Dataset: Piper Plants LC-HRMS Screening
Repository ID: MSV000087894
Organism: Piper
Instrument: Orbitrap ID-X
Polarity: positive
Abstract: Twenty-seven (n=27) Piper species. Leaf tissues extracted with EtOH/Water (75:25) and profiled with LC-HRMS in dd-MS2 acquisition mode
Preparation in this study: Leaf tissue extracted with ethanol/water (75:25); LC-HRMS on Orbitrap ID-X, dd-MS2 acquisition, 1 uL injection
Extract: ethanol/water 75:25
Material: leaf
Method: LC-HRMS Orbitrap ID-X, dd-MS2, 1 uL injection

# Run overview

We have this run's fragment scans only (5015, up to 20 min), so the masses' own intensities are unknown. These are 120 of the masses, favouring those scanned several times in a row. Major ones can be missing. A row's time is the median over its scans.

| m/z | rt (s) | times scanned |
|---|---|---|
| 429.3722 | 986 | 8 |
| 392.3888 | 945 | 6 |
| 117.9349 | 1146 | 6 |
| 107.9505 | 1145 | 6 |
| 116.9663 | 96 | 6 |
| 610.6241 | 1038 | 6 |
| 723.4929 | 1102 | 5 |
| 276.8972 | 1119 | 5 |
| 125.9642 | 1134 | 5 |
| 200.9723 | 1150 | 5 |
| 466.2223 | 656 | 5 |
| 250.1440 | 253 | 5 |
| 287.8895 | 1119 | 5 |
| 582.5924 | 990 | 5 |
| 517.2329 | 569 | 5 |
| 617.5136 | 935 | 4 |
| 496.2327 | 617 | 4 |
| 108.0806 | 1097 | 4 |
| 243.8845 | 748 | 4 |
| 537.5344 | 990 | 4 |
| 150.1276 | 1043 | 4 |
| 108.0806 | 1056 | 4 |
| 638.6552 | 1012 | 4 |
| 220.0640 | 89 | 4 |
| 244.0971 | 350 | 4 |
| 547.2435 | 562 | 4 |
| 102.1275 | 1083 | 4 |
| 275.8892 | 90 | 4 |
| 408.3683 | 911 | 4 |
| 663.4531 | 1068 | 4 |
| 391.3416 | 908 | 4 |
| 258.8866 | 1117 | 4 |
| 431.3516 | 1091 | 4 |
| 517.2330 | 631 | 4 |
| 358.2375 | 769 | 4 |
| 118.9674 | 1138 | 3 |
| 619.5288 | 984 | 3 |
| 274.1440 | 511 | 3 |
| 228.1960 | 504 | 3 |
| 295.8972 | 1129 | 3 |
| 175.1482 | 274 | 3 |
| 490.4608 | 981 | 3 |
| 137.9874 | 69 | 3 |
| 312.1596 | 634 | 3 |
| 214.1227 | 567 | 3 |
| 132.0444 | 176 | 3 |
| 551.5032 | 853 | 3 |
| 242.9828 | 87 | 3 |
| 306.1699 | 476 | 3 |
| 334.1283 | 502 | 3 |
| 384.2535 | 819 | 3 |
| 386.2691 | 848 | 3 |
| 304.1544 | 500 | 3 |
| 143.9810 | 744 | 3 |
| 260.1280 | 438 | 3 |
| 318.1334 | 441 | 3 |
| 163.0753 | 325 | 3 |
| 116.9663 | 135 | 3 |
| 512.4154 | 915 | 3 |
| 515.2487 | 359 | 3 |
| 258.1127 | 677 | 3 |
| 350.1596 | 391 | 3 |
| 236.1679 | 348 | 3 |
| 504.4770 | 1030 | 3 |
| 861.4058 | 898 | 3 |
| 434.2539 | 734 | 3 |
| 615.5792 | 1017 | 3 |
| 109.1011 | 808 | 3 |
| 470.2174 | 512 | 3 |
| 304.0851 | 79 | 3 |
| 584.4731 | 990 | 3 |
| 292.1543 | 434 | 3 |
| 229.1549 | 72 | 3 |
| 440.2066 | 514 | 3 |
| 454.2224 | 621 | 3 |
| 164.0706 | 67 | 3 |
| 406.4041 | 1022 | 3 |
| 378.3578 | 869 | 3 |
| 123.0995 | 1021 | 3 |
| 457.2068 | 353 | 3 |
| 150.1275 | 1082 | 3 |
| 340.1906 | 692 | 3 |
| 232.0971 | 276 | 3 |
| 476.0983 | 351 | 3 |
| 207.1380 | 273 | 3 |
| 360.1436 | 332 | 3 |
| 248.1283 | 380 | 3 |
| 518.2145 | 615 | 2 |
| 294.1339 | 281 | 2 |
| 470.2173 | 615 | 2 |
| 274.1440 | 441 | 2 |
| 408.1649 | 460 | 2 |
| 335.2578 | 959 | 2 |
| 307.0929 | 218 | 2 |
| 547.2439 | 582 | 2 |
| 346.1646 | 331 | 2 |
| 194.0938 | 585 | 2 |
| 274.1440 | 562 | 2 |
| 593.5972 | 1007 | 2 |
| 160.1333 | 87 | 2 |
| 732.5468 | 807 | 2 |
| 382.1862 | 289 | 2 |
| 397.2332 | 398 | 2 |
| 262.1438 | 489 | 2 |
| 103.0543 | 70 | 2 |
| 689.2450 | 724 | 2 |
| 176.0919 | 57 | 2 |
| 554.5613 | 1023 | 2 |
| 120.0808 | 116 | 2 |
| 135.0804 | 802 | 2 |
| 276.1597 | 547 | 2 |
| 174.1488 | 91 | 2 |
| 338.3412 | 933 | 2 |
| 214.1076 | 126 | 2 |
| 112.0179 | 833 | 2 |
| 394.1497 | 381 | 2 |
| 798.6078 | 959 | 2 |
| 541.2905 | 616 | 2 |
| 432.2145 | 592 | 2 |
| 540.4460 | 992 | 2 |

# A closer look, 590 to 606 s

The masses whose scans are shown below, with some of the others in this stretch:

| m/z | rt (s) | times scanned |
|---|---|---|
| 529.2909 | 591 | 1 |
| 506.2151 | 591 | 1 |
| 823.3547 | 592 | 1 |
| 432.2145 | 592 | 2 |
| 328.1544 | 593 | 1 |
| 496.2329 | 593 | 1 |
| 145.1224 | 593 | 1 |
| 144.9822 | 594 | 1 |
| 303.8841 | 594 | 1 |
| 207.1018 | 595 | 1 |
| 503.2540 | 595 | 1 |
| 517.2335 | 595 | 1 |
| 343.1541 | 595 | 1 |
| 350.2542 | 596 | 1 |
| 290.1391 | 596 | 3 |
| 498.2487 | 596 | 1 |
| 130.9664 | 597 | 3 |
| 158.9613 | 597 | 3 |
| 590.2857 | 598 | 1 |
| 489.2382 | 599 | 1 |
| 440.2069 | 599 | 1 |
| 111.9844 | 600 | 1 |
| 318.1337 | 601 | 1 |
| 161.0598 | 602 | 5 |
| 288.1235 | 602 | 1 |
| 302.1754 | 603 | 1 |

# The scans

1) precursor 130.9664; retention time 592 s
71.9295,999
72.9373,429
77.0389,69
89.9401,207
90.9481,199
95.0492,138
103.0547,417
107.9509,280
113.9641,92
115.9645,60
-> Likely inorganic or metal-containing ion. (p = 0.80)

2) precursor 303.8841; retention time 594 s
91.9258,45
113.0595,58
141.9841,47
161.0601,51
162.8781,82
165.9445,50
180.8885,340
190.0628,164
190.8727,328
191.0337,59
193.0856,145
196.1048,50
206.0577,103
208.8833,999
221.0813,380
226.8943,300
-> Likely inorganic or metal-containing ion. (p = 0.80)

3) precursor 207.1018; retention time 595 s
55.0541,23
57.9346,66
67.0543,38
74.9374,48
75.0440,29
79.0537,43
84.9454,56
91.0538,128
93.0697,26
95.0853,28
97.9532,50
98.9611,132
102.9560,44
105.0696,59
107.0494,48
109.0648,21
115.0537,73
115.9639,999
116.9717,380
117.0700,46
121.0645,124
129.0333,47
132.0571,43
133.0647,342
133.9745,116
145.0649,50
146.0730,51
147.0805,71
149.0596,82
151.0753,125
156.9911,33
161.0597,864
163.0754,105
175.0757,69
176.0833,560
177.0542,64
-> The ion is C12H15O3+. A better scan would help confirm this. (p = 0.90).
Peaks: 79.0537 C6H7+; 91.0538 C7H7+; 105.0696 C8H9+; 107.0494 C7H7O+; 115.0537 C9H7+ (loss of C3H8O3); 117.0700 C9H9+ (loss of C3H6O3); 121.0645 C8H9O+ (loss of C4H6O2); 129.0333 C9H5O+; 133.0647 C9H9O+ (loss of C3H6O2); 145.0649 C10H9O+ (loss of C2H6O2); 147.0805 C10H11O+ (loss of C2H4O2); 149.0596 C9H9O2+ (loss of C3H6O); 151.0753 C9H11O2+ (loss of C3H4O); 161.0597 C10H9O2+ (loss of C2H6O); 163.0754 C10H11O2+ (loss of C2H4O); 175.0757 C11H11O2+ (loss of CH4O); 176.0833 C11H12O2+•; 177.0542 C10H9O3+ (loss of C2H6)

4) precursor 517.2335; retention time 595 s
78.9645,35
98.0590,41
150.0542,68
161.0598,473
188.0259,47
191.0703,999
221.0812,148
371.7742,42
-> Tentative composition C30H33N2O6+. (p = 0.74).
Peaks: 98.0590 C5H8NO+; 150.0542 C8H8NO2+; 161.0598 C10H9O2+; 191.0703 C11H11O3+; 221.0812 C12H13O4+

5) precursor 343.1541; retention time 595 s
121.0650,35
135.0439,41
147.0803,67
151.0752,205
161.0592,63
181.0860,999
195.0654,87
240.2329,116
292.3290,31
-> The ion is C20H23O5+. (p = 0.99).
Peaks: 135.0439 C8H7O2+; 147.0803 C10H11O+; 151.0752 C9H11O2+; 161.0592 C10H9O2+; 181.0860 C10H13O3+; 195.0654 C10H11O4+

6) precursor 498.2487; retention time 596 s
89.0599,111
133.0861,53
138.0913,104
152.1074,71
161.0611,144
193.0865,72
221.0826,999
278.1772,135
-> Tentative composition C26H37NNaO7+. This ion alone may not settle the call. (p = 0.64).
Peaks: 138.0913 C8H12NO+; 152.1074 C9H14NO+; 193.0865 C11H13O3+; 221.0826 C15H11NO+•

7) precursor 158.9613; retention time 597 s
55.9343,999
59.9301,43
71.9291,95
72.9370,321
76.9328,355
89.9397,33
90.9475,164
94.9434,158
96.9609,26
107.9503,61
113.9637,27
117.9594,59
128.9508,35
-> Likely inorganic or metal-containing ion. (p = 0.80)

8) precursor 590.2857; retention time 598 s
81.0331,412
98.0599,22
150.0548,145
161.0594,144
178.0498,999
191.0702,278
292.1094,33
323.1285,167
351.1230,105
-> Tentative composition C33H40N3O7+. (p = 0.82).
Peaks: 81.0331 C5H5O+; 150.0548 C8H8NO2+; 161.0594 C10H9O2+; 178.0498 C9H8NO3+; 191.0702 C11H11O3+; 351.1230 C21H19O5+

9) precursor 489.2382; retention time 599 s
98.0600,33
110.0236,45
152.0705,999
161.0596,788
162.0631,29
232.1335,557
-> Tentative formulas, best first: C29H33N2O5+, score 0.73. Top candidate: [M+H]+ of C29H32N2O5. If C29H33N2O5+: fragment formulas: 232.1335 C14H18NO2+, 161.0596 C10H9O2+, 152.0705 C8H10NO2+, 110.0236 C5H4NO2+.

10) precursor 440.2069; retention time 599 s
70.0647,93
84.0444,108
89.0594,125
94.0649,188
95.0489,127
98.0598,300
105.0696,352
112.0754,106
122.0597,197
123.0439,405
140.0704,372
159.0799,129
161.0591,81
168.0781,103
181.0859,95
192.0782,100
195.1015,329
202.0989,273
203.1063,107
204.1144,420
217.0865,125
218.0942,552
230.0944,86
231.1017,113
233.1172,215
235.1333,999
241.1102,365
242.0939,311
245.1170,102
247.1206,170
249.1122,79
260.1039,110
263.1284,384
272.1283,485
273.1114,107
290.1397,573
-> Tentative composition C25H30NO6+. (p = 0.78).
Peaks: 70.0647 C4H8N+; 84.0444 C4H6NO+; 94.0649 C6H8N+; 95.0489 C6H7O+; 98.0598 C5H8NO+; 105.0696 C8H9+; 112.0754 C6H10NO+; 122.0597 C7H8NO+; 123.0439 C7H7O2+; 140.0704 C7H10NO2+; 159.0799 C11H11O+; 161.0591 C10H9O2+; 168.0781 C9H12O3+•; 181.0859 C10H13O3+; 192.0782 C11H12O3+•; 195.1015 C11H15O3+; 202.0989 C13H14O2+•; 203.1063 C13H15O2+; 204.1144 C13H16O2+•; 217.0865 C13H13O3+; 218.0942 C13H14O3+•; 231.1017 C14H15O3+; 233.1172 C14H17O3+; 235.1333 C14H19O3+; 241.1102 C15H15NO2+•; 242.0939 C15H14O3+•; 245.1170 C15H17O3+; 247.1206 C14H17NO3+•; 249.1122 C14H17O4+; 260.1039 C15H16O4+•; 272.1283 C16H18NO3+; 273.1114 C16H17O4+

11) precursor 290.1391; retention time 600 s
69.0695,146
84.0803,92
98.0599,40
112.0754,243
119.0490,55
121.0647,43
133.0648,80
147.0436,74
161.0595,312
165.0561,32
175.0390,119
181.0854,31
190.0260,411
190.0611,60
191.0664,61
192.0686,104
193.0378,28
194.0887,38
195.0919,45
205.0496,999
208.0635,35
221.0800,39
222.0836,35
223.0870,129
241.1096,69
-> [M+H]+ of C16H19NO4; a weak lead is COc1cc2c(cc1C=CC(=O)N1CCCCC1)OCO2 or something close to it. (p = 0.52).
Peaks: 69.0695 C5H9+; 84.0803 C5H10N+; 112.0754 C6H10NO+; 119.0490 C8H7O+; 121.0647 C8H9O+; 133.0648 C9H9O+; 147.0436 C9H7O2+; 161.0595 C10H9O2+; 175.0390 C10H7O3+; 190.0260 C10H6O4+•; 205.0496 C11H9O4+ (loss of C5H11N)
Ranked candidates for C16H19NO4 [M+H]+: COc1cc2c(cc1C=CC(=O)N1CCCCC1)OCO2, p=0.39; COc1cc(C=CC(=O)N2CCCCC2)cc2c1OCO2, p=0.04; none of these, p=0.57

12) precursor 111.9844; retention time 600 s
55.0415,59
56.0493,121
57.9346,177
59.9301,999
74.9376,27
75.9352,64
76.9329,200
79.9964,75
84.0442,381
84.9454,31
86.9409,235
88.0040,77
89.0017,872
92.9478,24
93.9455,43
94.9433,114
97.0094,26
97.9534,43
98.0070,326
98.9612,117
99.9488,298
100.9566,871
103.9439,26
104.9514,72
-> Likely inorganic or metal-containing ion. (p = 0.80)

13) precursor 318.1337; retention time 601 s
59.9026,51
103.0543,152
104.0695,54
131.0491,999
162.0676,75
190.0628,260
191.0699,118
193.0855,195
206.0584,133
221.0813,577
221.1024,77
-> The ion is C17H20NO5+. (p = 1.00). Likely class: Cinnamic acids and derivatives.
Peaks: 103.0543 C8H7+; 104.0695 C4H10NO2+; 131.0491 C9H7O+; 190.0628 C11H10O3+•; 191.0699 C11H11O3+; 193.0855 C11H13O3+; 221.0813 C12H13O4+ (loss of C5H7NO)

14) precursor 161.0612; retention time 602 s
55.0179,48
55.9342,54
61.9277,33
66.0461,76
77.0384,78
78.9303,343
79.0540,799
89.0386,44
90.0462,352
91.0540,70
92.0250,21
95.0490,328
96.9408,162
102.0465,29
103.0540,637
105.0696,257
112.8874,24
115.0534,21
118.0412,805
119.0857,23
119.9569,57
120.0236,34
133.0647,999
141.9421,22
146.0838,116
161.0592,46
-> Small ions: 105.0696 C8H9+, 103.0540 C8H7+, 95.0490 C6H7O+, 91.0540 C7H7+, 79.0540 C6H7+, 77.0384 C6H5+.

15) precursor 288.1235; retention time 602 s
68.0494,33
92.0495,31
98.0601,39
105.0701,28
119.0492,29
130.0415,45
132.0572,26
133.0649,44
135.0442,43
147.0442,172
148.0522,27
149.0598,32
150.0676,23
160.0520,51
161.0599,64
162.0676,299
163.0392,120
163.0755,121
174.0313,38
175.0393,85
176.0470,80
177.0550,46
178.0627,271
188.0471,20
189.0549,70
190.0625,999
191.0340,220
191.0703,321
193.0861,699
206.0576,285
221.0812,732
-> The ion is C16H18NO4+. (p = 0.99). Likely class: Cinnamic acids and derivatives.
Peaks: 133.0649 C9H9O+; 135.0442 C8H7O2+; 147.0442 C9H7O2+; 161.0599 C10H9O2+; 162.0676 C10H10O2+•; 163.0392 C9H7O3+; 163.0755 C10H11O2+; 175.0393 C10H7O3+; 177.0550 C10H9O3+; 178.0627 C10H10O3+•; 189.0549 C11H9O3+ (loss of C5H9NO); 190.0625 C11H10O3+•; 191.0340 C10H7O4+ (loss of C6H11N); 191.0703 C11H11O3+ (loss of C5H7NO); 193.0861 C11H13O3+ (loss of C5H5NO); 206.0576 C11H10O4+•; 221.0812 C12H13O4+ (loss of C4H5N)

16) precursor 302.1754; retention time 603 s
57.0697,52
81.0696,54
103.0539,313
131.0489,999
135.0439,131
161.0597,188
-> The ion is C18H24NO3+. (p = 1.00).
Peaks: 57.0697 C4H9+; 81.0696 C6H9+; 103.0539 C8H7+; 131.0489 C9H7O+; 135.0439 C8H7O2+; 161.0597 C10H9O2+

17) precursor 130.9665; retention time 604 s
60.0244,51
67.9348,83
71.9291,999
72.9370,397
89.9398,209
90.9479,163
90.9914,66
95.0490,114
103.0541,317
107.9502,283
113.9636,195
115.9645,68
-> Likely inorganic or metal-containing ion. (p = 0.80)

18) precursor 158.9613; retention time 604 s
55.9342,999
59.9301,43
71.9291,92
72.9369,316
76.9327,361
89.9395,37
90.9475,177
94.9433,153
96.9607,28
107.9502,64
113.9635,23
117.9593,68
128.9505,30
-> Likely salt cluster ion. (p = 0.80)

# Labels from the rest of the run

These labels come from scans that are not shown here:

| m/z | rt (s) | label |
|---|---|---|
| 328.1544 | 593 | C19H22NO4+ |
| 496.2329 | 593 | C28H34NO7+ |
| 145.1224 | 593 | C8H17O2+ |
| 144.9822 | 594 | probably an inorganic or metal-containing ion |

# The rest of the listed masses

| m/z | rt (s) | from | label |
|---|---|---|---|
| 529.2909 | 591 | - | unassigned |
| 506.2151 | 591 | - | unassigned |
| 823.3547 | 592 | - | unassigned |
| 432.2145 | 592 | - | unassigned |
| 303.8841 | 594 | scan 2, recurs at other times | probably an inorganic or metal-containing ion (perhaps background, or a peak's tail) |
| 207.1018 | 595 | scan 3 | probably C12H15O3+ |
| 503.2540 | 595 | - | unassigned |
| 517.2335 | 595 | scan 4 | tentatively C30H33N2O6+ |
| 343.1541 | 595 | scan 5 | C20H23O5+ |
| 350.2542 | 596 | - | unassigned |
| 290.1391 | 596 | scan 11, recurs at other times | tentatively COc1cc2c(cc1C=CC(=O)N1CCCCC1)OCO2 or an isomer, C16H19NO4 [M+H]+ (perhaps background, or a peak's tail) |
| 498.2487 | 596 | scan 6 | tentatively C26H37NNaO7+ |
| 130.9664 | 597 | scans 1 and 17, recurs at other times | probably an inorganic or metal-containing ion (perhaps background, or a peak's tail) |
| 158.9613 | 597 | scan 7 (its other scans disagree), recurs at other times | probably an inorganic or metal-containing ion (perhaps background, or a peak's tail) |
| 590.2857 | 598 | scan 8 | tentatively C33H40N3O7+ |
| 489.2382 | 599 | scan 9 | unassigned |
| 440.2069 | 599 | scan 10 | tentatively C25H30NO6+ |
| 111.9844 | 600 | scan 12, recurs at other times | probably an inorganic or metal-containing ion (perhaps background, or a peak's tail) |
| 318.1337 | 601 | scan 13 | C17H20NO5+ |
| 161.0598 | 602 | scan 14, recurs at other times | unassigned (perhaps background, or a peak's tail) |
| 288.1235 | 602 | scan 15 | C16H18NO4+ |
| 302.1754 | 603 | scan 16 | C18H24NO3+ |